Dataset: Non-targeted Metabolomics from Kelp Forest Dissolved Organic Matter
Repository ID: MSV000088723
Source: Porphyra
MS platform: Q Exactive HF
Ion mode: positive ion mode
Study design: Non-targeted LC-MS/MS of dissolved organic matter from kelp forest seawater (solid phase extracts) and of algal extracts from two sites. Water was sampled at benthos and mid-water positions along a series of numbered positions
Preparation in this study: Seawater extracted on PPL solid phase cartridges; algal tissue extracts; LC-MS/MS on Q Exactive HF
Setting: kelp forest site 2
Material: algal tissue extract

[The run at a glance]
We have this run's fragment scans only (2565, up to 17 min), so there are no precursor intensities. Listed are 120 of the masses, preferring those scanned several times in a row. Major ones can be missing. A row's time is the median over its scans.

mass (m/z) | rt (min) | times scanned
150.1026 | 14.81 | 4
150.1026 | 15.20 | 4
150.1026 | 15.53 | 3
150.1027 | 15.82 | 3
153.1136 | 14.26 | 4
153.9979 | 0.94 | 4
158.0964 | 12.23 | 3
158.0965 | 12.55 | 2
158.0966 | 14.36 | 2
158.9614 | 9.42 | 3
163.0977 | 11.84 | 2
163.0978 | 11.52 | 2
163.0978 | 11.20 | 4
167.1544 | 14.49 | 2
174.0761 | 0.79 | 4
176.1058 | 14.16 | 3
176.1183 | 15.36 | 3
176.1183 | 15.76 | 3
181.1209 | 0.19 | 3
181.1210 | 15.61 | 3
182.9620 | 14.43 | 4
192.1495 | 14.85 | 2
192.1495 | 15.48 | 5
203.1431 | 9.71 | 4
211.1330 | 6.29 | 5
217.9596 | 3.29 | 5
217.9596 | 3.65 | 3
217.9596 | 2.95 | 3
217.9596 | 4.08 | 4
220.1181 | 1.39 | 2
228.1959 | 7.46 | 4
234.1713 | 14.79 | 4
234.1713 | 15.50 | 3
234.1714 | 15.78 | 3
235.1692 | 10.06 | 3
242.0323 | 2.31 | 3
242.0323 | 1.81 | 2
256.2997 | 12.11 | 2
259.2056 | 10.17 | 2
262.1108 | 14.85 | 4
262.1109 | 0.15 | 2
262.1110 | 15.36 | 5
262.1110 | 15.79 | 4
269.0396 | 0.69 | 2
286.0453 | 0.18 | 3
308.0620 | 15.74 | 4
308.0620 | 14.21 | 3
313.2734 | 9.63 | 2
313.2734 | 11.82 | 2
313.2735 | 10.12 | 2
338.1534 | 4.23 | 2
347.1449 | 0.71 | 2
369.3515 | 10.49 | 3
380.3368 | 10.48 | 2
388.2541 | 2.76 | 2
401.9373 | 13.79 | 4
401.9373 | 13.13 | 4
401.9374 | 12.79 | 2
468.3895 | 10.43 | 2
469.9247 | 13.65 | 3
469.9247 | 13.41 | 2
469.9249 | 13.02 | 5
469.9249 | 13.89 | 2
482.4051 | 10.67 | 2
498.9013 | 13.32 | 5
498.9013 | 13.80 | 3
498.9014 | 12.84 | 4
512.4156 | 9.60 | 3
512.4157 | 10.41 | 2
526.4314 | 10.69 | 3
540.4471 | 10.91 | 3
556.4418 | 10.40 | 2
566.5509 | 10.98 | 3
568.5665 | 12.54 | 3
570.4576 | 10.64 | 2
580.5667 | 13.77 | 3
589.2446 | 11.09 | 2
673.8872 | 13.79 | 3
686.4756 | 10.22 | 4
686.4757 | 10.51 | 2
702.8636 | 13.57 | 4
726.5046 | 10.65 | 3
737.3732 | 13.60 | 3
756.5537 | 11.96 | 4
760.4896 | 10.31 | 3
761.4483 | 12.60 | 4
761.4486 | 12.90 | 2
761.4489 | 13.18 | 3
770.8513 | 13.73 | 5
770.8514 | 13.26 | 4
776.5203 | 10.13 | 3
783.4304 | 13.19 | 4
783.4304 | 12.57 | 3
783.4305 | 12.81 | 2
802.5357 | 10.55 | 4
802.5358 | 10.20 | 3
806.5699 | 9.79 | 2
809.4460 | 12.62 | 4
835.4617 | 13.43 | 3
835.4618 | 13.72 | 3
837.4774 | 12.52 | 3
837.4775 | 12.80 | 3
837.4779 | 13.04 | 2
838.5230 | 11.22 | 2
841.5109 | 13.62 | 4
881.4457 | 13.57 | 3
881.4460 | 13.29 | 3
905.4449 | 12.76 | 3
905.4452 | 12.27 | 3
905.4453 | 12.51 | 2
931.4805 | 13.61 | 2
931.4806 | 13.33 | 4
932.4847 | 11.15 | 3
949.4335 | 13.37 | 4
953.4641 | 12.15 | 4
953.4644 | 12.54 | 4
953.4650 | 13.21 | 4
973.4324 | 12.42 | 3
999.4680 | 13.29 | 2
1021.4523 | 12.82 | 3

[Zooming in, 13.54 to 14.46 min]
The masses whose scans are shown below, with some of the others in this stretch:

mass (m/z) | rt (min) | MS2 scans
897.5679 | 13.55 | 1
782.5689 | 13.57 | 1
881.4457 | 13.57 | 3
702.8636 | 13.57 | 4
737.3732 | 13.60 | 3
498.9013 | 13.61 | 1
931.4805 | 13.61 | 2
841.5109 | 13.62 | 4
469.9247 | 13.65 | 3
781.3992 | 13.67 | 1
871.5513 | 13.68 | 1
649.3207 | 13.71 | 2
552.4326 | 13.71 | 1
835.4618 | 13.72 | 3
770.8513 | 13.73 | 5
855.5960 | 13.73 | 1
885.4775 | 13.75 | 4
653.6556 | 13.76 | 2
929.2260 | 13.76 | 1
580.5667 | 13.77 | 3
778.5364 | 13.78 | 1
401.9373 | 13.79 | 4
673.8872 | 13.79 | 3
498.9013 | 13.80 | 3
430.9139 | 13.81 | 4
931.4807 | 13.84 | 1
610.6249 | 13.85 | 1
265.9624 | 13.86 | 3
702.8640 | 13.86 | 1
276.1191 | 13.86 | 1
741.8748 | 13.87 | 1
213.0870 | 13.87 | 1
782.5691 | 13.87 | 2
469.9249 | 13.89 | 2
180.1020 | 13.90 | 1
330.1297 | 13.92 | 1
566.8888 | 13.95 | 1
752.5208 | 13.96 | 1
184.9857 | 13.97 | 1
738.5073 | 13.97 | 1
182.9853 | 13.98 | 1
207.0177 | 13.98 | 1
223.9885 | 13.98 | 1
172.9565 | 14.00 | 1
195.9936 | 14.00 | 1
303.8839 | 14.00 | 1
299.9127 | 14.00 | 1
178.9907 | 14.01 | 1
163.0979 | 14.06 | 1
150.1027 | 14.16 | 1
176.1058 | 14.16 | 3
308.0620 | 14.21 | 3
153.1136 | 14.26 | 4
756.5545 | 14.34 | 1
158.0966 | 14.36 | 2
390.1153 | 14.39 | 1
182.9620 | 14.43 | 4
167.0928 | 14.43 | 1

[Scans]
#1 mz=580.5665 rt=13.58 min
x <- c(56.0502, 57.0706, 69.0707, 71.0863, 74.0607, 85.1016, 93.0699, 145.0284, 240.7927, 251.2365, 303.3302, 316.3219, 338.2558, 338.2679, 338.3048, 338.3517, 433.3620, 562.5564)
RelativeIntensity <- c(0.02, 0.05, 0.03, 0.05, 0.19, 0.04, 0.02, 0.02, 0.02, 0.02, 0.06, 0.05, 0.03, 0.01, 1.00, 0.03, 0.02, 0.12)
Ion C37H74NO3+, likely [M+H]+ of C37H73NO3; structure open.

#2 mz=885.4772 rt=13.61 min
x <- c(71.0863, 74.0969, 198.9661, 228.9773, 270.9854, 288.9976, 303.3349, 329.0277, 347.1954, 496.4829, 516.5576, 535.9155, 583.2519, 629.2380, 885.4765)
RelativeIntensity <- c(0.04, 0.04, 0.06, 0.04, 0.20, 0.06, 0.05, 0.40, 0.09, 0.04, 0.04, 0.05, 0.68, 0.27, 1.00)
Small ions: 74.0969 C4H12N+, 71.0863 C5H11+.

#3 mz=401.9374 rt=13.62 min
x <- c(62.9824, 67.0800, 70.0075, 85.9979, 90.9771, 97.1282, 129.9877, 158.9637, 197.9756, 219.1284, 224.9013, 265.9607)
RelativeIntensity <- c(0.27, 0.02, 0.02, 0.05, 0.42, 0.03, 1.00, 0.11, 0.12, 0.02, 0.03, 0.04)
Reads as inorganic or metal-containing ion. Confidence 0.80.

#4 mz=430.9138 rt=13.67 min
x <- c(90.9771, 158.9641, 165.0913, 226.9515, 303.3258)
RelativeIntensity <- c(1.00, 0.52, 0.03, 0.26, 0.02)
Reads as salt cluster ion. Confidence 0.84.

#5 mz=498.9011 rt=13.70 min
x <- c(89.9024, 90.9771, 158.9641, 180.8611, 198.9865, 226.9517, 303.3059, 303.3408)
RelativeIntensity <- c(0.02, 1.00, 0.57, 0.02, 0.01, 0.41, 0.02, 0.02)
Reads as salt cluster ion. Confidence 0.96.

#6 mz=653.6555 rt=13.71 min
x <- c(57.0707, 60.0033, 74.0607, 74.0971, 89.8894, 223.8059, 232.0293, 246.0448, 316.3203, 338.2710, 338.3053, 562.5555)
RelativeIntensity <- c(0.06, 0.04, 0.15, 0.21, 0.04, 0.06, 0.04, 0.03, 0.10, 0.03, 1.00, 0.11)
Small ions: 74.0971 C4H12N+, 74.0607 C3H8NO+.

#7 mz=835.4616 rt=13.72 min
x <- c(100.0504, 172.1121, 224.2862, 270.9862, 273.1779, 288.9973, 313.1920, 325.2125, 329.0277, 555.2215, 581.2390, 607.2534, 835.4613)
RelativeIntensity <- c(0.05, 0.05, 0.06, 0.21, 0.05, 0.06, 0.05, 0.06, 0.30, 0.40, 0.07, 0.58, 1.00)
Small ions: 172.1121 C12H14N+, 100.0504 C3H6N3O+.

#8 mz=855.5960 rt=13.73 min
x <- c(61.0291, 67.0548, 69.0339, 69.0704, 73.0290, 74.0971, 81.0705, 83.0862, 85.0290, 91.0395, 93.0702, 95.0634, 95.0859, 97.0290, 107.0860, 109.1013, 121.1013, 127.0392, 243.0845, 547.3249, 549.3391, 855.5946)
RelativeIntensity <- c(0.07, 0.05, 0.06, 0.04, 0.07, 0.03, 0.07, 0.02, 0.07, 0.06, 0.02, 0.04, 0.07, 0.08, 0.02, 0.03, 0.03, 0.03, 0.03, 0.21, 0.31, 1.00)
Small ions: 127.0392 C6H7O3+, 121.1013 C9H13+, 109.1013 C8H13+, 107.0860 C8H11+, 97.0290 C5H5O2+, 95.0859 C7H11+, 93.0702 C7H9+, 91.0395 C3H7O3+, 85.0290 C4H5O2+, 83.0862 C6H11+, 81.0705 C6H9+, 74.0971 C4H12N+, 73.0290 C3H5O2+, 69.0704 C5H9+, 69.0339 C4H5O+, 67.0548 C5H7+, 61.0291 C2H5O2+.

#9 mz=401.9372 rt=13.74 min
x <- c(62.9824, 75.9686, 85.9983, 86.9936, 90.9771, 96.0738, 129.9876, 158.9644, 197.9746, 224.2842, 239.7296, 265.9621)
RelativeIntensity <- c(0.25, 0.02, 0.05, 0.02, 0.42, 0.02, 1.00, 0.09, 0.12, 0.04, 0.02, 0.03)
Reads as inorganic or metal-containing ion. Confidence 0.80.

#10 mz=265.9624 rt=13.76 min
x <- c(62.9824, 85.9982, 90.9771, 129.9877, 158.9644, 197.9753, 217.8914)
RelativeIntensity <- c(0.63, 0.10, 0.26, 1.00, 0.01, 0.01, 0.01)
Reads as inorganic or metal-containing ion. Confidence 0.80.

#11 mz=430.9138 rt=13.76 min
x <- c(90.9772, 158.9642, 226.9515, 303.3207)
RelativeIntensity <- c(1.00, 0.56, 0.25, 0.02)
Reads as salt cluster ion. Confidence 0.84.

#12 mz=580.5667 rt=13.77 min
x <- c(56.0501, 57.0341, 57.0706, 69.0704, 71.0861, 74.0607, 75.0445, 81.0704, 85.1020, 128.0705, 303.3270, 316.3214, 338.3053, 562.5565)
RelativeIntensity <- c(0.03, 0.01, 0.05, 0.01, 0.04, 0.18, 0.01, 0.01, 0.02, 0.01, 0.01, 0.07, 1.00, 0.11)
Ion C37H74NO3+, likely [M+H]+ of C37H73NO3; structure open.

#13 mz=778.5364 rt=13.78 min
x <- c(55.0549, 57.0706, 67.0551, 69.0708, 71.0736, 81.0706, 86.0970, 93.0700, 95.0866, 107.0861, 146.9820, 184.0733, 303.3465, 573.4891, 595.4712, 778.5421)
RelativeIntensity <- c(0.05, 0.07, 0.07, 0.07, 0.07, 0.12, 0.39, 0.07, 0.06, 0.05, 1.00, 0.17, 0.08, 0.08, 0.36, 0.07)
Ion C42H78NNaO8P+, likely [M+Na]+ of C42H78NO8P; structure open. Confidence 0.91. Class: Glycerophospholipids.
Peak formulas, by exact mass: 778.5421 precursor; 146.9820 C2H5NaO4P+; 107.0861 C8H11+; 95.0866 C7H11+; 93.0700 C7H9+; 86.0970 C5H12N+; 81.0706 C6H9+; 69.0708 C5H9+; 67.0551 C5H7+; 57.0706 C4H9+; 55.0549 C4H7+

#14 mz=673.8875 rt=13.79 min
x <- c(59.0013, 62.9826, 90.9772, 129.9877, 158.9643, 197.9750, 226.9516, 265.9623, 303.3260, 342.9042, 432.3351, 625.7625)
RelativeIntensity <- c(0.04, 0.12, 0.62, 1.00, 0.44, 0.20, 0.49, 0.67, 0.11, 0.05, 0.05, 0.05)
Reads as inorganic or metal-containing ion. Confidence 0.80.

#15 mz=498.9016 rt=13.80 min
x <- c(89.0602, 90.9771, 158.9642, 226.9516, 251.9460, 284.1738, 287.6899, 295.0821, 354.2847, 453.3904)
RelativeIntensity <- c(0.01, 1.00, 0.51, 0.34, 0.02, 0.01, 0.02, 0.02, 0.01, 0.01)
Reads as salt cluster ion. Confidence 0.96.

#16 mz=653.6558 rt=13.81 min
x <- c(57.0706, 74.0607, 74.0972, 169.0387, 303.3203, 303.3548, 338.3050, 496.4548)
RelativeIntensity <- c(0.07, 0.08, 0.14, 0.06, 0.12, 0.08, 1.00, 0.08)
Small ions: 74.0972 C4H12N+, 74.0607 C3H8NO+.

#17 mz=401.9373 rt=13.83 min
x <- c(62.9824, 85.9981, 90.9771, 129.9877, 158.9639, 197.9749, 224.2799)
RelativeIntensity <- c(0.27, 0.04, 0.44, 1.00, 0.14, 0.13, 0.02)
Reads as inorganic or metal-containing ion. Confidence 0.80.

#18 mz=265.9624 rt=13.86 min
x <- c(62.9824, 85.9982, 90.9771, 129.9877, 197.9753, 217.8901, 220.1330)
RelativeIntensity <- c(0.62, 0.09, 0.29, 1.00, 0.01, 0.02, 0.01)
Reads as inorganic or metal-containing ion. Confidence 0.80.

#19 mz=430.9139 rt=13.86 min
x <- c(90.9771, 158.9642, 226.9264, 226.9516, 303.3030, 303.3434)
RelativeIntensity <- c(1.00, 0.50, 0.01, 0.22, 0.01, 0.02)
Reads as salt cluster ion. Confidence 0.84.

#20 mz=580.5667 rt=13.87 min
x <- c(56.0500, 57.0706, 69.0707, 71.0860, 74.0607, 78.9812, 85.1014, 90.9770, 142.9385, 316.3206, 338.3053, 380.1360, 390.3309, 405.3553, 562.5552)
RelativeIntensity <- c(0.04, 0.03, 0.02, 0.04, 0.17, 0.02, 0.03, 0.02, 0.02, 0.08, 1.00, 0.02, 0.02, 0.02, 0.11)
Ion C37H74NO3+, likely [M+H]+ of C37H73NO3; structure open.

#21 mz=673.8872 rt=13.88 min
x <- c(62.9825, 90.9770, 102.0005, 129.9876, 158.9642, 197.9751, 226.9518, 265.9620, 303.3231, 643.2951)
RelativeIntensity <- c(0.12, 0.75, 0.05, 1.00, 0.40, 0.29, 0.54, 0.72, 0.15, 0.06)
Reads as inorganic or metal-containing ion. Confidence 0.80.

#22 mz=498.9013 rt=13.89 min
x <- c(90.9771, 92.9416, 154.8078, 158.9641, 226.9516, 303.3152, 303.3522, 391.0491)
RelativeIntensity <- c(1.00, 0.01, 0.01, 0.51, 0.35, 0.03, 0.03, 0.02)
Reads as salt cluster ion. Confidence 0.96.

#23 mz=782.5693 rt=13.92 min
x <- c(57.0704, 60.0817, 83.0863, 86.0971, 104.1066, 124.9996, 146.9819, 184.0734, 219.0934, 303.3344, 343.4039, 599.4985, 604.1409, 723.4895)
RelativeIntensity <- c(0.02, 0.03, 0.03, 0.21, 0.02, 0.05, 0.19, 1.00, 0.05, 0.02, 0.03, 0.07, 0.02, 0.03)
Ion formula C42H82NNaO8P+; adduct and structure open. Confidence 0.95. Class: Glycerophospholipids.
Peak formulas, by exact mass: 146.9819 C2H5NaO4P+; 86.0971 C5H12N+

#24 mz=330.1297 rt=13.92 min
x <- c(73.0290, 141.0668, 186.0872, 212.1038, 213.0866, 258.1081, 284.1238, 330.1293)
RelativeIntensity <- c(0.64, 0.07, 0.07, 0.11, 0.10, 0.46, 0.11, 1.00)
Tentative composition C13H20N3O7+. Confidence 0.85.
Peak formulas, by exact mass: 330.1293 precursor; 212.1038 C9H14N3O3+ (C4H6O4 lost); 186.0872 C7H12N3O3+ (C6H8O4 lost); 141.0668 C6H9N2O2+ (C7H11NO5 lost); 73.0290 C3H5O2+

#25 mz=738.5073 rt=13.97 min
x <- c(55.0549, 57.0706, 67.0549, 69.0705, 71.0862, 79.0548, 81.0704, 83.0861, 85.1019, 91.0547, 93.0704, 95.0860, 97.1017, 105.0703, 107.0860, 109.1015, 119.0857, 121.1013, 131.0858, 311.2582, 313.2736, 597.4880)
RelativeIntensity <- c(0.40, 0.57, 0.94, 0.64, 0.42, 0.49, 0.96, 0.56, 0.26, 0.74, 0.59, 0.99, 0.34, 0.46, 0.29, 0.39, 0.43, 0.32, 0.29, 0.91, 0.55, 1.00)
Ion formula C41H73NO8P+; adduct and structure open. Confidence 1.00. Class: Glycerophospholipids.
Peak formulas, by exact mass: 311.2582 C19H35O3+; 131.0858 C10H11+; 121.1013 C9H13+; 119.0857 C9H11+; 109.1015 C8H13+; 107.0860 C8H11+; 105.0703 C8H9+; 97.1017 C7H13+; 95.0860 C7H11+; 93.0704 C7H9+; 91.0547 C7H7+; 85.1019 C6H13+; 83.0861 C6H11+; 81.0704 C6H9+; 79.0548 C6H7+; 71.0862 C5H11+; 69.0705 C5H9+; 67.0549 C5H7+; 57.0706 C4H9+; 55.0549 C4H7+

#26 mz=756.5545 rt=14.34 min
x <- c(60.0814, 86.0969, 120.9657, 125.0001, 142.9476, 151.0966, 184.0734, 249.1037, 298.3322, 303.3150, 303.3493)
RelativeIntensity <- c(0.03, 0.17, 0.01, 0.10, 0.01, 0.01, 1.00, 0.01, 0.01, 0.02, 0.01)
Lipid: PC 34:3 (C42H78NO8P, [M+H]+). Sum composition; the individual chains are not resolved.
Peak formulas, by exact mass: 184.0734 C5H15NO4P+; 125.0001 C2H6O4P+; 86.0969 C5H12N+

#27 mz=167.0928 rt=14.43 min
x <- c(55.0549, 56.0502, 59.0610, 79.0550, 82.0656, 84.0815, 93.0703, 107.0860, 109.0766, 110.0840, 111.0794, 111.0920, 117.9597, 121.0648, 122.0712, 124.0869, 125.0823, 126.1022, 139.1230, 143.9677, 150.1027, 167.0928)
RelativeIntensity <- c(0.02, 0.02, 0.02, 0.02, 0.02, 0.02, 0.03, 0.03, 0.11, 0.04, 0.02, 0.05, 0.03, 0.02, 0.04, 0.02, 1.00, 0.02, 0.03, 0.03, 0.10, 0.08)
Ion C7H11N4O+, likely [M+H]+ of C7H10N4O; structure open. Confidence 0.91.
Peak formulas, by exact mass: 167.0928 precursor; 125.0823 C5H9N4+ (C2H2O lost); 111.0920 C6H11N2+ (CN2O lost); 109.0766 C6H9N2+ (CH2N2O lost)

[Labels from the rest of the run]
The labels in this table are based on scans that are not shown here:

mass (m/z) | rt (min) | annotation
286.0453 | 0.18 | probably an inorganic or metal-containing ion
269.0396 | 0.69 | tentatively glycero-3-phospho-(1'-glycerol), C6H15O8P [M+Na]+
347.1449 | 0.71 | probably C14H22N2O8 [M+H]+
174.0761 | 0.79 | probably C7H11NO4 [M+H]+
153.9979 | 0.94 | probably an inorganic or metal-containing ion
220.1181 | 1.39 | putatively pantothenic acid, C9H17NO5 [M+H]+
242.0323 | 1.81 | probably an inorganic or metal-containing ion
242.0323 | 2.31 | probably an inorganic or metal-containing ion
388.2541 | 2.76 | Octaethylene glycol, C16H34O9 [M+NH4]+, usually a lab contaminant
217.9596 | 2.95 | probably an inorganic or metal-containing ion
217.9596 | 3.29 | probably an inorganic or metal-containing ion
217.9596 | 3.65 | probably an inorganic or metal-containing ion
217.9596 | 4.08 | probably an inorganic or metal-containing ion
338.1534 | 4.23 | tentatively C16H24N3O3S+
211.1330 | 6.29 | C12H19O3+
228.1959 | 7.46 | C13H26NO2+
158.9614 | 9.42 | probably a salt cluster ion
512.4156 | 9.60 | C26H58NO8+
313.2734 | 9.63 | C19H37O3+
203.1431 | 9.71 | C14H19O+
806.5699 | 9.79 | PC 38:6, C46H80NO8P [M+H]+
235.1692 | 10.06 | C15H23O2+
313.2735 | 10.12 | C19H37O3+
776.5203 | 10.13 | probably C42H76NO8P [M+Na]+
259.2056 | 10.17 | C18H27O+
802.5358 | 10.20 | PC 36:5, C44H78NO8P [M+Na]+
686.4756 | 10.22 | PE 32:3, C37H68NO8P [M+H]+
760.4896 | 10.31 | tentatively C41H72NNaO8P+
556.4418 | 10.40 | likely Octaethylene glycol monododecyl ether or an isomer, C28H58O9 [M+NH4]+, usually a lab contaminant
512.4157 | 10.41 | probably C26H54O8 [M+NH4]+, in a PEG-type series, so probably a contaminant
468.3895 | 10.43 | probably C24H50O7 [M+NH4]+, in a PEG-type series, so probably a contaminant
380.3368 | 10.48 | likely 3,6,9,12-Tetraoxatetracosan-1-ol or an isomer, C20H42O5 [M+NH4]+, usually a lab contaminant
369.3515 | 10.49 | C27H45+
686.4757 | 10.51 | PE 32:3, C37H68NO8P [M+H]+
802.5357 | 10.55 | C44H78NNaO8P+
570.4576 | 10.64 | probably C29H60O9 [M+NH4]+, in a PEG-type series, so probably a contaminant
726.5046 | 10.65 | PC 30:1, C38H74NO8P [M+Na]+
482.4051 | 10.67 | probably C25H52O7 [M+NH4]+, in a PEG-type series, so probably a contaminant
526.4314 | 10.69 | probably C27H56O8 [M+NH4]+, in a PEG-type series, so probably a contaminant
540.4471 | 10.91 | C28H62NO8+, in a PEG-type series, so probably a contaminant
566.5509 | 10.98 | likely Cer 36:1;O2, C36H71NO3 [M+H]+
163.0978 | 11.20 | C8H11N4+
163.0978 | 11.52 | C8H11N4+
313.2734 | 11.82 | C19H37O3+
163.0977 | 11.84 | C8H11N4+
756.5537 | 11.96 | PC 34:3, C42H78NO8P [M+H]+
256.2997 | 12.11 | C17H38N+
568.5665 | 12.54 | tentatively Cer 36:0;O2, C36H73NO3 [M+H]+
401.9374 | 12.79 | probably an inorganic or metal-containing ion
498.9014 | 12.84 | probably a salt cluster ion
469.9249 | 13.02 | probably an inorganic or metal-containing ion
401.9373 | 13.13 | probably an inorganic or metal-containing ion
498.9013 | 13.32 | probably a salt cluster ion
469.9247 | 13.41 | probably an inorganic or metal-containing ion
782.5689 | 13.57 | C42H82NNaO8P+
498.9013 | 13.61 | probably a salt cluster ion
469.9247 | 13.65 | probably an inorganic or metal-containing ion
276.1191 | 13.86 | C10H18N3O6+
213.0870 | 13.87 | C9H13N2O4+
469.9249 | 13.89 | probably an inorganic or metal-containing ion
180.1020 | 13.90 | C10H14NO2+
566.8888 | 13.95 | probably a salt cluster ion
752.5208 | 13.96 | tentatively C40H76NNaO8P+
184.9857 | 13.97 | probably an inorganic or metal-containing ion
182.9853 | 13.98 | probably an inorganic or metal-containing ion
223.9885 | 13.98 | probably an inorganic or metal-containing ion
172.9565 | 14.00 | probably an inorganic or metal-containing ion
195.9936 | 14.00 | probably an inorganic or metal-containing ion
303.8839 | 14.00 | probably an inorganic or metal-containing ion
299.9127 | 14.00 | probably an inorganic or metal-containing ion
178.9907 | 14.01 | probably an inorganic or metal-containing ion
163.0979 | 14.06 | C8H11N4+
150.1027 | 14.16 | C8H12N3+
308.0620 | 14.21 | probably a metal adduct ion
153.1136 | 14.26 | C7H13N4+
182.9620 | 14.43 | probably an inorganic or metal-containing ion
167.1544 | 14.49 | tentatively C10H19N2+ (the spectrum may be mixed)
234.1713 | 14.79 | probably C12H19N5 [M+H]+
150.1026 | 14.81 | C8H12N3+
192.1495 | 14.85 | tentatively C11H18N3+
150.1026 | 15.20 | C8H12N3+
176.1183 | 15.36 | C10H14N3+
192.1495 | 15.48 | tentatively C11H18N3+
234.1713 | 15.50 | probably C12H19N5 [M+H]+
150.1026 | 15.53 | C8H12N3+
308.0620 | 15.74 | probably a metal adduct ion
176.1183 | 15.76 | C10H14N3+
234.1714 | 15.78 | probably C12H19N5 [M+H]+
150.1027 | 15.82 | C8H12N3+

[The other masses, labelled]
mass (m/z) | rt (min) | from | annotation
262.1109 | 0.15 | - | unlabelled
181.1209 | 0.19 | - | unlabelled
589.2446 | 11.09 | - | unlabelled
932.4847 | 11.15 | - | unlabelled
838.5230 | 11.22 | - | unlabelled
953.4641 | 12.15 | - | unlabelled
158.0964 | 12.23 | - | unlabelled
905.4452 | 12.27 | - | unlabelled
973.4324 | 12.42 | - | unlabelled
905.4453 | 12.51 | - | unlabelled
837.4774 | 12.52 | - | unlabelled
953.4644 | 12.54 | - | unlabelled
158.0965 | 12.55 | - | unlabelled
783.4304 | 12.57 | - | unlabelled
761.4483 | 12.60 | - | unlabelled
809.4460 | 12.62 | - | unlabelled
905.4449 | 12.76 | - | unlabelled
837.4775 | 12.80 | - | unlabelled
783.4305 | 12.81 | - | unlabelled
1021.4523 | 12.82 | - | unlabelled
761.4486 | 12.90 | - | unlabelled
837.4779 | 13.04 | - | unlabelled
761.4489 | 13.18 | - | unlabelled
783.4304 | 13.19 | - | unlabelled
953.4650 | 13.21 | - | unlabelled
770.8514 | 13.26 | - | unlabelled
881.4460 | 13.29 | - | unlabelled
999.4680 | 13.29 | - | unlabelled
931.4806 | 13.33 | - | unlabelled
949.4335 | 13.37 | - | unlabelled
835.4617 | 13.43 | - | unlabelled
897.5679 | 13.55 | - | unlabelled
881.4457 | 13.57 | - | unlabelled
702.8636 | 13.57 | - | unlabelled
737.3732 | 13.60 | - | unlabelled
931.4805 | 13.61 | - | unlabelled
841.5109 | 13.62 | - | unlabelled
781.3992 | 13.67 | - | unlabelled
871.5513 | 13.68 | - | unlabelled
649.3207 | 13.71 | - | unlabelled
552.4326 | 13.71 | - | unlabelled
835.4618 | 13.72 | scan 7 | unlabelled
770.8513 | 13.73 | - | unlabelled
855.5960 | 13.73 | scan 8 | unlabelled
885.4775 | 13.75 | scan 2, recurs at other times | unlabelled (perhaps background, or a peak's tail)
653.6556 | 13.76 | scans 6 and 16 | unlabelled
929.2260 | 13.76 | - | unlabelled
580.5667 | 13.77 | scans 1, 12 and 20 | probably C37H73NO3 [M+H]+
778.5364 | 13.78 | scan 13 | probably C42H78NO8P [M+Na]+
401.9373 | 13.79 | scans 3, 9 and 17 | probably an inorganic or metal-containing ion
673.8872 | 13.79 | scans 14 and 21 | probably an inorganic or metal-containing ion
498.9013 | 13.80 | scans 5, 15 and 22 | probably a salt cluster ion
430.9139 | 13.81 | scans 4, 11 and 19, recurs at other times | probably a salt cluster ion (perhaps background, or a peak's tail)
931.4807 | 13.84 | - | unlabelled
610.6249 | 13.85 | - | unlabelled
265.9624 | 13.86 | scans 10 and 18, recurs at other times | probably an inorganic or metal-containing ion (perhaps background, or a peak's tail)
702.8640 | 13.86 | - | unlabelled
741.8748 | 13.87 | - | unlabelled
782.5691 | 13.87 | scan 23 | C42H82NNaO8P+
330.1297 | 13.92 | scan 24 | tentatively C13H20N3O7+
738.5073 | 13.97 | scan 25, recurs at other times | C41H73NO8P+ (perhaps background, or a peak's tail)
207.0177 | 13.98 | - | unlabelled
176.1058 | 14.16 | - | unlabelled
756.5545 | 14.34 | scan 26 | PC 34:3, C42H78NO8P [M+H]+
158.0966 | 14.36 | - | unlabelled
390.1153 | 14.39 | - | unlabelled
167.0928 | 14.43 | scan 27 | probably C7H10N4O [M+H]+
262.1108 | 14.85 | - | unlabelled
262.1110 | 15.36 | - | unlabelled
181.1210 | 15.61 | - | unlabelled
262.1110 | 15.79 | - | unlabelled